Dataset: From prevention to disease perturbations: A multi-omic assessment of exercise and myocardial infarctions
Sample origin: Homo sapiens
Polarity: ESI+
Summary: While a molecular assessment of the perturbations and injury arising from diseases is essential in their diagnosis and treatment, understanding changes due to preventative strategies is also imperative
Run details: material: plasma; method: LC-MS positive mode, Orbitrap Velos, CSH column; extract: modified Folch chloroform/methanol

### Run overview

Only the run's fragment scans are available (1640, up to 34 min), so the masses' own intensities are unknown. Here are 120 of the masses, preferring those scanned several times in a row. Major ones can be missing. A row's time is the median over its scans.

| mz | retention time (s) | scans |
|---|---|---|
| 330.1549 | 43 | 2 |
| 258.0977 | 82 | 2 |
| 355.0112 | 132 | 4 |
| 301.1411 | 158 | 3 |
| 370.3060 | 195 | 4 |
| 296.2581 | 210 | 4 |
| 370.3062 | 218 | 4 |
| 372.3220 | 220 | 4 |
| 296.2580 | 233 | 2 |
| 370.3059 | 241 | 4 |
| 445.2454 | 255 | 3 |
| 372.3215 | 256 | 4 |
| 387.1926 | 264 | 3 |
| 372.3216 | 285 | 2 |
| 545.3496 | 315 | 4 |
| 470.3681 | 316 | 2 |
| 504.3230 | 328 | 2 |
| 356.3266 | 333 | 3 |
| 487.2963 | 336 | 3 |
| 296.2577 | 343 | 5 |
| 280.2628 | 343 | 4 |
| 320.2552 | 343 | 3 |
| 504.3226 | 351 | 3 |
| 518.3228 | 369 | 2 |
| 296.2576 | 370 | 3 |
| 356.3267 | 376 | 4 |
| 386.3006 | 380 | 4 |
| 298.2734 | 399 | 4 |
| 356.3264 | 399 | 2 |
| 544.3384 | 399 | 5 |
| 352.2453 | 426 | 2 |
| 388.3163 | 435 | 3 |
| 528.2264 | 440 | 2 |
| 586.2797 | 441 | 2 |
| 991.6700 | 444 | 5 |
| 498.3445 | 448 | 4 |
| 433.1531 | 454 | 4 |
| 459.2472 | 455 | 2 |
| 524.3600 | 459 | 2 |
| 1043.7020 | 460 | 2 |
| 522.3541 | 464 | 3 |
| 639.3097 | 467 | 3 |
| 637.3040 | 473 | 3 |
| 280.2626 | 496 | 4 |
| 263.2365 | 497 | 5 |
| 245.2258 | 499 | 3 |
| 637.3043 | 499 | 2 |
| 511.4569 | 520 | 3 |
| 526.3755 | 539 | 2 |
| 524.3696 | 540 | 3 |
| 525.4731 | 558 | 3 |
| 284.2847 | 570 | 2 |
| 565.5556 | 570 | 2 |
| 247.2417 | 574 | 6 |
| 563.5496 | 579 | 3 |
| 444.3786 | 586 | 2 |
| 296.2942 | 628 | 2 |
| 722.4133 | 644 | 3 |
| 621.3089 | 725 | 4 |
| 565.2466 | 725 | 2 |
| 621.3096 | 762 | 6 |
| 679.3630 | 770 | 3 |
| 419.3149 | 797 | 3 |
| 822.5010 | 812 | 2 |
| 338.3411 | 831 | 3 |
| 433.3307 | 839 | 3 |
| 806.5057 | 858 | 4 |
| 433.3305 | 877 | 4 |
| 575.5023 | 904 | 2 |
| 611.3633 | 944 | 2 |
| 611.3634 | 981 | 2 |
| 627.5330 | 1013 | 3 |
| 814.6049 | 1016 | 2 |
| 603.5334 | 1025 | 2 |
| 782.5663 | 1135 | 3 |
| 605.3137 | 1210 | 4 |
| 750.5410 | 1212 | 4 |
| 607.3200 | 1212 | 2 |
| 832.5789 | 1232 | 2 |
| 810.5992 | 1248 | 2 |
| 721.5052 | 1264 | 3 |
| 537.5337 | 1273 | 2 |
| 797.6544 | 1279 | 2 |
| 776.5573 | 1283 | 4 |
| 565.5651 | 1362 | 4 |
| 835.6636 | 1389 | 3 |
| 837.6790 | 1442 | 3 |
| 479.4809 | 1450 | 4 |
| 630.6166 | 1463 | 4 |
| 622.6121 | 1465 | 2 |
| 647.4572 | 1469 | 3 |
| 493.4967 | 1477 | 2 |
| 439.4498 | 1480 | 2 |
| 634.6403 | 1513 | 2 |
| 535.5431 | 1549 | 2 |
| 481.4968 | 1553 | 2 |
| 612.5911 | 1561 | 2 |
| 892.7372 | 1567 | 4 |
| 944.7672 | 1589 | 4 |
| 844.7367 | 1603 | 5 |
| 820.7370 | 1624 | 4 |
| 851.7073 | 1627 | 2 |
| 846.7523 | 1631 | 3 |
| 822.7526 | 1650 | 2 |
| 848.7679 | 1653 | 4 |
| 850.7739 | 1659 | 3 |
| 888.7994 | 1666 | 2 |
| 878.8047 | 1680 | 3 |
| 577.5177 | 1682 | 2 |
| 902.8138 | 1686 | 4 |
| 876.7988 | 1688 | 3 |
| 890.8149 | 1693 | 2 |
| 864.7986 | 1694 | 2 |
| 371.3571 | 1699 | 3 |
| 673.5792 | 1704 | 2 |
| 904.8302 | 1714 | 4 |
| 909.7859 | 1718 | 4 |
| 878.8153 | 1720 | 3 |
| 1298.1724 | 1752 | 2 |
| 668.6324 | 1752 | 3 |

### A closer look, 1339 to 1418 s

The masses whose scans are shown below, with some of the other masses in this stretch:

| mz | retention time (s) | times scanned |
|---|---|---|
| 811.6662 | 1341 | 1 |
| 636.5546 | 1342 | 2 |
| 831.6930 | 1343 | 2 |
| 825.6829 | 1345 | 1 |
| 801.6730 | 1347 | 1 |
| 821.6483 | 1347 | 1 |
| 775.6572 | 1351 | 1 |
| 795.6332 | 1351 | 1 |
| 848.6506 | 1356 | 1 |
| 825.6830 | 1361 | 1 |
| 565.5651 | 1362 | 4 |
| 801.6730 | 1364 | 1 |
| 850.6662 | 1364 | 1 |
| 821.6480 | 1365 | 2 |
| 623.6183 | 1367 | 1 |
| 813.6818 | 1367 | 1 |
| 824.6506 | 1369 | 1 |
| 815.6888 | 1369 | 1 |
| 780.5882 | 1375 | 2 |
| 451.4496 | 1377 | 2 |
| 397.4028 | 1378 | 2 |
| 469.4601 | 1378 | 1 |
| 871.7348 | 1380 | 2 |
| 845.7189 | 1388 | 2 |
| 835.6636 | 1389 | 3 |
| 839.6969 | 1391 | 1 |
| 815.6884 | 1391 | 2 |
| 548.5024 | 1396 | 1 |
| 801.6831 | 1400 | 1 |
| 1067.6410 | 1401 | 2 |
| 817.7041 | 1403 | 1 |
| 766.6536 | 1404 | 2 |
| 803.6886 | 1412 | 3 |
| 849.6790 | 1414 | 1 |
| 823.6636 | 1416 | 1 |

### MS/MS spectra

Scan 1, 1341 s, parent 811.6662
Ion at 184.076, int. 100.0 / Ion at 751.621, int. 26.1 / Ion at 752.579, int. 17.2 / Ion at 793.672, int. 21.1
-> Likely the lipid SM 42:3;O2 (C47H91N2O6P, [M+H]+).
Peaks:
184.076 C12H10NO+
751.621 C45H86NO5P+•

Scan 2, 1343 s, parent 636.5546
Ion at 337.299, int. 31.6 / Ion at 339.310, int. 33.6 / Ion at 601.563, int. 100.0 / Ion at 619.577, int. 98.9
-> Reads as inorganic or metal-containing ion.

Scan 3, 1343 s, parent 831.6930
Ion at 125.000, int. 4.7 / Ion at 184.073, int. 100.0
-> Likely formula C47H95N2O7P ([M+H]+, ion C47H96N2O7P+).
Peaks:
125.000 C2H6O4P+
184.073 C5H15NO4P+

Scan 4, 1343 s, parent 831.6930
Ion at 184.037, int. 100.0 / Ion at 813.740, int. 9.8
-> Likely formula C47H95N2O7P ([M+H]+, ion C47H96N2O7P+). A better scan would help confirm this.
Peaks:
184.037 C4H11NO5P+

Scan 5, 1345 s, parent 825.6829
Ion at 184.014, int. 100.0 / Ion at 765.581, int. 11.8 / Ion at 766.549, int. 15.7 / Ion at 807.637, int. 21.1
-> Likely the lipid SM 43:3;O2 (C48H93N2O6P, [M+H]+). A better scan would help confirm this.

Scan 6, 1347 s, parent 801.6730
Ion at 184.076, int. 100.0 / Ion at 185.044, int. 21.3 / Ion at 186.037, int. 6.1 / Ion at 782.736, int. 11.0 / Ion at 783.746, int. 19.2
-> Likely the lipid SM 41:2;O2 (C46H91N2O6P, [M+H]+). What was isolated is the M+2 isotope of that ion.

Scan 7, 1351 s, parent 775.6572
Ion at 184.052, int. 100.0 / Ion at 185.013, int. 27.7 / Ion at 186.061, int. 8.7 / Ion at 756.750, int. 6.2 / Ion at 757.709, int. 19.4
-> Tentatively the lipid SM 39:1;O2 (C44H89N2O6P, [M+H]+). What was isolated is the M+2 isotope of that ion.

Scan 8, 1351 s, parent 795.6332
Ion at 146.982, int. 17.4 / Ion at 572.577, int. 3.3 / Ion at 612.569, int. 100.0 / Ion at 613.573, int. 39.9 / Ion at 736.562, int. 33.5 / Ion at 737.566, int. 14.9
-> Likely formula C44H89N2O6P ([M+Na]+, ion C44H89N2NaO6P+). Class: Sphingolipids.
Peaks:
146.982 C2H5NaO4P+
736.562 C41H80NNaO6P+

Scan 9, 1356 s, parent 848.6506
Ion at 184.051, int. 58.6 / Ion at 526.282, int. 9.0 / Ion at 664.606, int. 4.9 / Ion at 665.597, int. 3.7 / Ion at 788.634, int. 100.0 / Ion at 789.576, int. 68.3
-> Ion formula probably C50H91NO7P+. A better scan would help confirm this.
Peaks:
789.576 C47H82O7P+

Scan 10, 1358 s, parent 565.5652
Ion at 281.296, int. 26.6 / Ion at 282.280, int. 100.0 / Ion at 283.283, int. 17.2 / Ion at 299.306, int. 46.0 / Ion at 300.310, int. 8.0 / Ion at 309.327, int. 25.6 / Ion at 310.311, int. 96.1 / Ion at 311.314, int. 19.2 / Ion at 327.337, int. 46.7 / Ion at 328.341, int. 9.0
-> [M+H]+ of C36H72N2O2; probably N-[2-(hexadecanoylamino)ethyl]octadecanamide, CCCCCCCCCCCCCCCCCC(=O)NCCNC(=O)CCCCCCCCCCCCCCC or a near isomer. Class: Fatty Acyls.
Peaks:
282.280 C18H36NO+
299.306 C18H39N2O+
309.327 C20H41N2+
310.311 C20H40NO+
327.337 C20H43N2O+

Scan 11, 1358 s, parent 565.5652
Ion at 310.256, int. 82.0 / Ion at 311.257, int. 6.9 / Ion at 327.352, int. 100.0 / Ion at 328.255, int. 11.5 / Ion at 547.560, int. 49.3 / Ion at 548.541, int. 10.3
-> Ion formula probably C36H73N2O2+.

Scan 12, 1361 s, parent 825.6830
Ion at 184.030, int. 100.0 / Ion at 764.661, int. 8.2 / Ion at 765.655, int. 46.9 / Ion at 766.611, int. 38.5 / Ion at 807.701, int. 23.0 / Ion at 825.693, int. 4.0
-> Tentatively the lipid SM 43:3;O2 (C48H93N2O6P, [M+H]+). A better scan would help confirm this.
Peaks:
766.611 C45H85NO6P+
825.693 precursor

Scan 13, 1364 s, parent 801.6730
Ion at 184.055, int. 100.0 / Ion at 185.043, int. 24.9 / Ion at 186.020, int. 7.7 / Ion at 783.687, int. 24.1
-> Ion formula probably C46H92N2O6P+. What was isolated is the M+2 isotope of that ion.

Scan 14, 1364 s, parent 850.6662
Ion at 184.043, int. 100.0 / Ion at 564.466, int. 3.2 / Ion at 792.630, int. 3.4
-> The ion is C50H93NO7P+. Class: Glycerophospholipids. A better scan would help confirm this.

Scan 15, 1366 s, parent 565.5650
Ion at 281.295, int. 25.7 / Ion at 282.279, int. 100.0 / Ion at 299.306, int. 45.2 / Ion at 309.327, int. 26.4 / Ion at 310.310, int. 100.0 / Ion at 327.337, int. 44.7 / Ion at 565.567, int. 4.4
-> [M+H]+ of C36H72N2O2; probably N-[2-(hexadecanoylamino)ethyl]octadecanamide, CCCCCCCCCCCCCCCCCC(=O)NCCNC(=O)CCCCCCCCCCCCCCC or a near isomer. Class: Fatty Acyls.
Peaks:
281.295 C18H37N2+
282.279 C18H36NO+
299.306 C18H39N2O+
309.327 C20H41N2+
310.310 C20H40NO+
327.337 C20H43N2O+
565.567 precursor

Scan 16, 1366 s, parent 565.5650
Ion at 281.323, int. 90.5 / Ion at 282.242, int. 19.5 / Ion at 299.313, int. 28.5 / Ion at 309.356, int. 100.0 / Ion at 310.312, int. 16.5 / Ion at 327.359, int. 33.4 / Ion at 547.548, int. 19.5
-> The ion is C36H73N2O2+. A better scan would help confirm this. Much of the strong signal is not assigned to this ion.

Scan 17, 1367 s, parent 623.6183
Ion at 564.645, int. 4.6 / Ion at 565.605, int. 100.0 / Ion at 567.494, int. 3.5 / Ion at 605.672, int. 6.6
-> Reads as inorganic or metal-containing ion.

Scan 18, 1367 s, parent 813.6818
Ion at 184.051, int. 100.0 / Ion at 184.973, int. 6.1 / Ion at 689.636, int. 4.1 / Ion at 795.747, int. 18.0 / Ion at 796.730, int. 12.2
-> Ion formula probably C47H94N2O6P+. A better scan would help confirm this.

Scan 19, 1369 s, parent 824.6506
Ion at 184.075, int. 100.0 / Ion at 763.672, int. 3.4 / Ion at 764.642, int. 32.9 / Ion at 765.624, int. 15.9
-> Likely formula C48H90NO7P ([M+H]+, ion C48H91NO7P+).
Peaks:
184.075 C12H10NO+

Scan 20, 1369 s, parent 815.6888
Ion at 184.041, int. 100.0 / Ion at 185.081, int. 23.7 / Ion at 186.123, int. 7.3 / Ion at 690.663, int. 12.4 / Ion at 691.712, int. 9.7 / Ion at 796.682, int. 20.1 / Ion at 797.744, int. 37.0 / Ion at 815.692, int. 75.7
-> Ion formula probably C47H94N2O6P+. What was isolated is the M+2 isotope of that ion.

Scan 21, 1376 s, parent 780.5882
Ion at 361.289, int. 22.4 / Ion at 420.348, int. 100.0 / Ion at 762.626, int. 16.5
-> The ion is C45H83NO7P+. Class: Glycerophospholipids. A better scan would help confirm this.
Peaks:
361.289 C27H37+
420.348 C26H46NO3+

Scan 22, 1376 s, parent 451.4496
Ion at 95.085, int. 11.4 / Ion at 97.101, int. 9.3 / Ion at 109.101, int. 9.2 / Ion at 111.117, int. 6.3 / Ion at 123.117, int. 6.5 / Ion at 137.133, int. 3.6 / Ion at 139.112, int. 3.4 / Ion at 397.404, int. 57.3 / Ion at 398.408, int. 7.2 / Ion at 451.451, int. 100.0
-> Ion formula probably C30H59O2+. This ion alone may not settle the call.
Peaks:
95.085 C7H11+
97.101 C7H13+
109.101 C8H13+
111.117 C8H15+
123.117 C9H15+
137.133 C10H17+
139.112 C9H15O+
397.404 C26H53O2+
451.451 precursor

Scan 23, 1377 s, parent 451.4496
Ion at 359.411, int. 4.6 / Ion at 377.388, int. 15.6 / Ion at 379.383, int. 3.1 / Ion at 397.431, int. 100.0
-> Ion formula probably C30H59O2+. This ion alone may not settle the call. Much of the strong signal is not assigned to this ion.

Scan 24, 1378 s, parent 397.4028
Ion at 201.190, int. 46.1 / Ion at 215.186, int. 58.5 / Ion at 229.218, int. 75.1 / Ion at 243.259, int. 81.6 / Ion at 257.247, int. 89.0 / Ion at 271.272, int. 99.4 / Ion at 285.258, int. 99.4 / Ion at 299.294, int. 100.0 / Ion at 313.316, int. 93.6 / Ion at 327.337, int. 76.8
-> Likely formula C26H52O2 ([M+H]+, ion C26H53O2+). Much of the strong signal is not assigned to this ion.

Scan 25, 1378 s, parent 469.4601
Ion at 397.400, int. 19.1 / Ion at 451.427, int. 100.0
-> The ion is C30H61O3+. A better scan would help confirm this. Much of the strong signal is not assigned to this ion.

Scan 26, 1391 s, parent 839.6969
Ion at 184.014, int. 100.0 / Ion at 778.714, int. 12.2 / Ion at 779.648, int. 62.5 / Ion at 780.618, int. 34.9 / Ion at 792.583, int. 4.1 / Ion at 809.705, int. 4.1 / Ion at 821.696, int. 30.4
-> Ion formula probably C49H96N2O6P+. A better scan would help confirm this.

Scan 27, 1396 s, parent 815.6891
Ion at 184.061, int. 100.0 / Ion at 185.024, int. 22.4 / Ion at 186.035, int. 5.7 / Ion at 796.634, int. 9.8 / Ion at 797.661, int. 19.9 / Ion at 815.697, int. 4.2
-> Ion formula probably C47H94N2O6P+. What was isolated is the M+2 isotope of that ion.

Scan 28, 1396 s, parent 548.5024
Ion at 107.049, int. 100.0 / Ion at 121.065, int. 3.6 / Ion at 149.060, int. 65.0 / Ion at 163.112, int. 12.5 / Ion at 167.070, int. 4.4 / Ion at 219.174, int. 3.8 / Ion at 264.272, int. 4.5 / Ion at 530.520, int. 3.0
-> [M+NH4]+ of C35H62O3; probably Irganox 1076, CCCCCCCCCCCCCCCCCCOC(=O)CCc1cc(C(C)(C)C)c(O)c(C(C)(C)C)c1 or a near isomer. Class: Fatty Acyls.
Peaks:
107.049 C7H7O+
149.060 C9H9O2+
163.112 C11H15O+
167.070 C9H11O3+

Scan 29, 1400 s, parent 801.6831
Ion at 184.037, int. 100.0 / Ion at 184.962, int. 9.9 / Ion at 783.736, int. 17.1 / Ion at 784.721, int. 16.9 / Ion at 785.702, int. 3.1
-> Ion formula probably C46H94N2O6P+.
Peaks:
184.037 C4H11NO5P+

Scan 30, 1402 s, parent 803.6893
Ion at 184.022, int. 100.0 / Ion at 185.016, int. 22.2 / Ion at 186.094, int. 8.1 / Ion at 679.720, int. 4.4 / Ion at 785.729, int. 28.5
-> Ion formula probably C46H94N2O6P+. What was isolated is the M+2 isotope of that ion.

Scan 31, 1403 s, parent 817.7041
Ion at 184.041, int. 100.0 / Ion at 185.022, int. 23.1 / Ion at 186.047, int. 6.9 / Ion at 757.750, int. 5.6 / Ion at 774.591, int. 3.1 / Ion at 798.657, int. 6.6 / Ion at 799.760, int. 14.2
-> Ion formula probably C47H96N2O6P+. What was isolated is the M+2 isotope of that ion.

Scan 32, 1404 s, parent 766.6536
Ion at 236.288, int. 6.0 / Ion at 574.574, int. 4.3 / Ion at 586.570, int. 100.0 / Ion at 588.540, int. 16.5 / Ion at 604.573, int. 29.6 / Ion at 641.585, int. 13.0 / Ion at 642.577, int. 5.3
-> Likely formula C46H89NO8 ([M+H-H2O]+, ion C46H88NO7+). A better scan would help confirm this.
Peaks:
586.570 C40H74O2+•
641.585 C43H77O3+

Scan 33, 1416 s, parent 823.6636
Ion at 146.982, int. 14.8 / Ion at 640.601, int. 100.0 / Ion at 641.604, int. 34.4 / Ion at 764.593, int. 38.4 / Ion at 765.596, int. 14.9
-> Likely formula C46H93N2O6P ([M+Na]+, ion C46H93N2NaO6P+). Class: Sphingolipids.
Peaks:
146.982 C2H5NaO4P+
764.593 C43H84NNaO6P+

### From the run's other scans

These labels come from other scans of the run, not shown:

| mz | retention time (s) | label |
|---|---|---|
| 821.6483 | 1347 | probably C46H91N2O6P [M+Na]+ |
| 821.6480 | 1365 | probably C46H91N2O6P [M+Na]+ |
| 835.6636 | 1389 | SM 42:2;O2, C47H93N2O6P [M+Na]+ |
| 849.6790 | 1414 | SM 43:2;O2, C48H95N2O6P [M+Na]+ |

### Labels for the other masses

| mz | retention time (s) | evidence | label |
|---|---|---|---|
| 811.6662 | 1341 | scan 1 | likely SM 42:3;O2, C47H91N2O6P [M+H]+ |
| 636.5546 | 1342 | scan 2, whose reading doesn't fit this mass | no label |
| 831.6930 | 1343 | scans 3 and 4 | probably C47H95N2O7P [M+H]+ |
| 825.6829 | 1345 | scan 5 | likely SM 43:3;O2, C48H93N2O6P [M+H]+ |
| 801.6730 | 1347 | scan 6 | perhaps an isotope peak of C46H92N2O6P+ |
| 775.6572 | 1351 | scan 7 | perhaps an isotope peak of C44H90N2O6P+ |
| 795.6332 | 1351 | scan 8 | probably C44H89N2O6P [M+Na]+ |
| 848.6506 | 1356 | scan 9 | tentatively C50H91NO7P+ |
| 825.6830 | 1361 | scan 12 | tentatively SM 43:3;O2, C48H93N2O6P [M+H]+ |
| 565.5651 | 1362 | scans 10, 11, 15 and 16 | likely N-[2-(hexadecanoylamino)ethyl]octadecanamide or an isomer, C36H72N2O2 [M+H]+, usually a lab contaminant |
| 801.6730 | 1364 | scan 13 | perhaps an isotope peak of C46H92N2O6P+ |
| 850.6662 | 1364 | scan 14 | probably C50H93NO7P+ |
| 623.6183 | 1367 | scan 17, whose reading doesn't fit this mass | no label |
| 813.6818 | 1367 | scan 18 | tentatively C47H94N2O6P+ |
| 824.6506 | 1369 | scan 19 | probably C48H90NO7P [M+H]+ |
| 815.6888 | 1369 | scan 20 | perhaps an isotope peak of C47H94N2O6P+ |
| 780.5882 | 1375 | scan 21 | probably C45H83NO7P+ |
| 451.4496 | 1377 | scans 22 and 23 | tentatively C30H59O2+ |
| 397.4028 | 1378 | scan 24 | probably C26H52O2 [M+H]+ (the spectrum may be mixed) |
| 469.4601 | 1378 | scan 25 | probably C30H61O3+ (the spectrum may be mixed) |
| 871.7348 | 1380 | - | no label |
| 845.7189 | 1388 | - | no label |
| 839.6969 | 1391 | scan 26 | tentatively C49H96N2O6P+ |
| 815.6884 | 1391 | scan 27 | perhaps an isotope peak of C47H94N2O6P+ |
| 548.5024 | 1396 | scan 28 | likely Irganox 1076 or an isomer, C35H62O3 [M+NH4]+, usually a lab contaminant |
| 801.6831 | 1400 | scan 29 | tentatively C46H94N2O6P+ |
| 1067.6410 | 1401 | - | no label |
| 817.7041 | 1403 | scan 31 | perhaps an isotope peak of C47H96N2O6P+ |
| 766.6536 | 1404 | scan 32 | probably C46H89NO8 [M+H-H2O]+ |
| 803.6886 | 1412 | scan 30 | perhaps an isotope peak of C46H94N2O6P+ |
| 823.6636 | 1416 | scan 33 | probably C46H93N2O6P [M+Na]+ |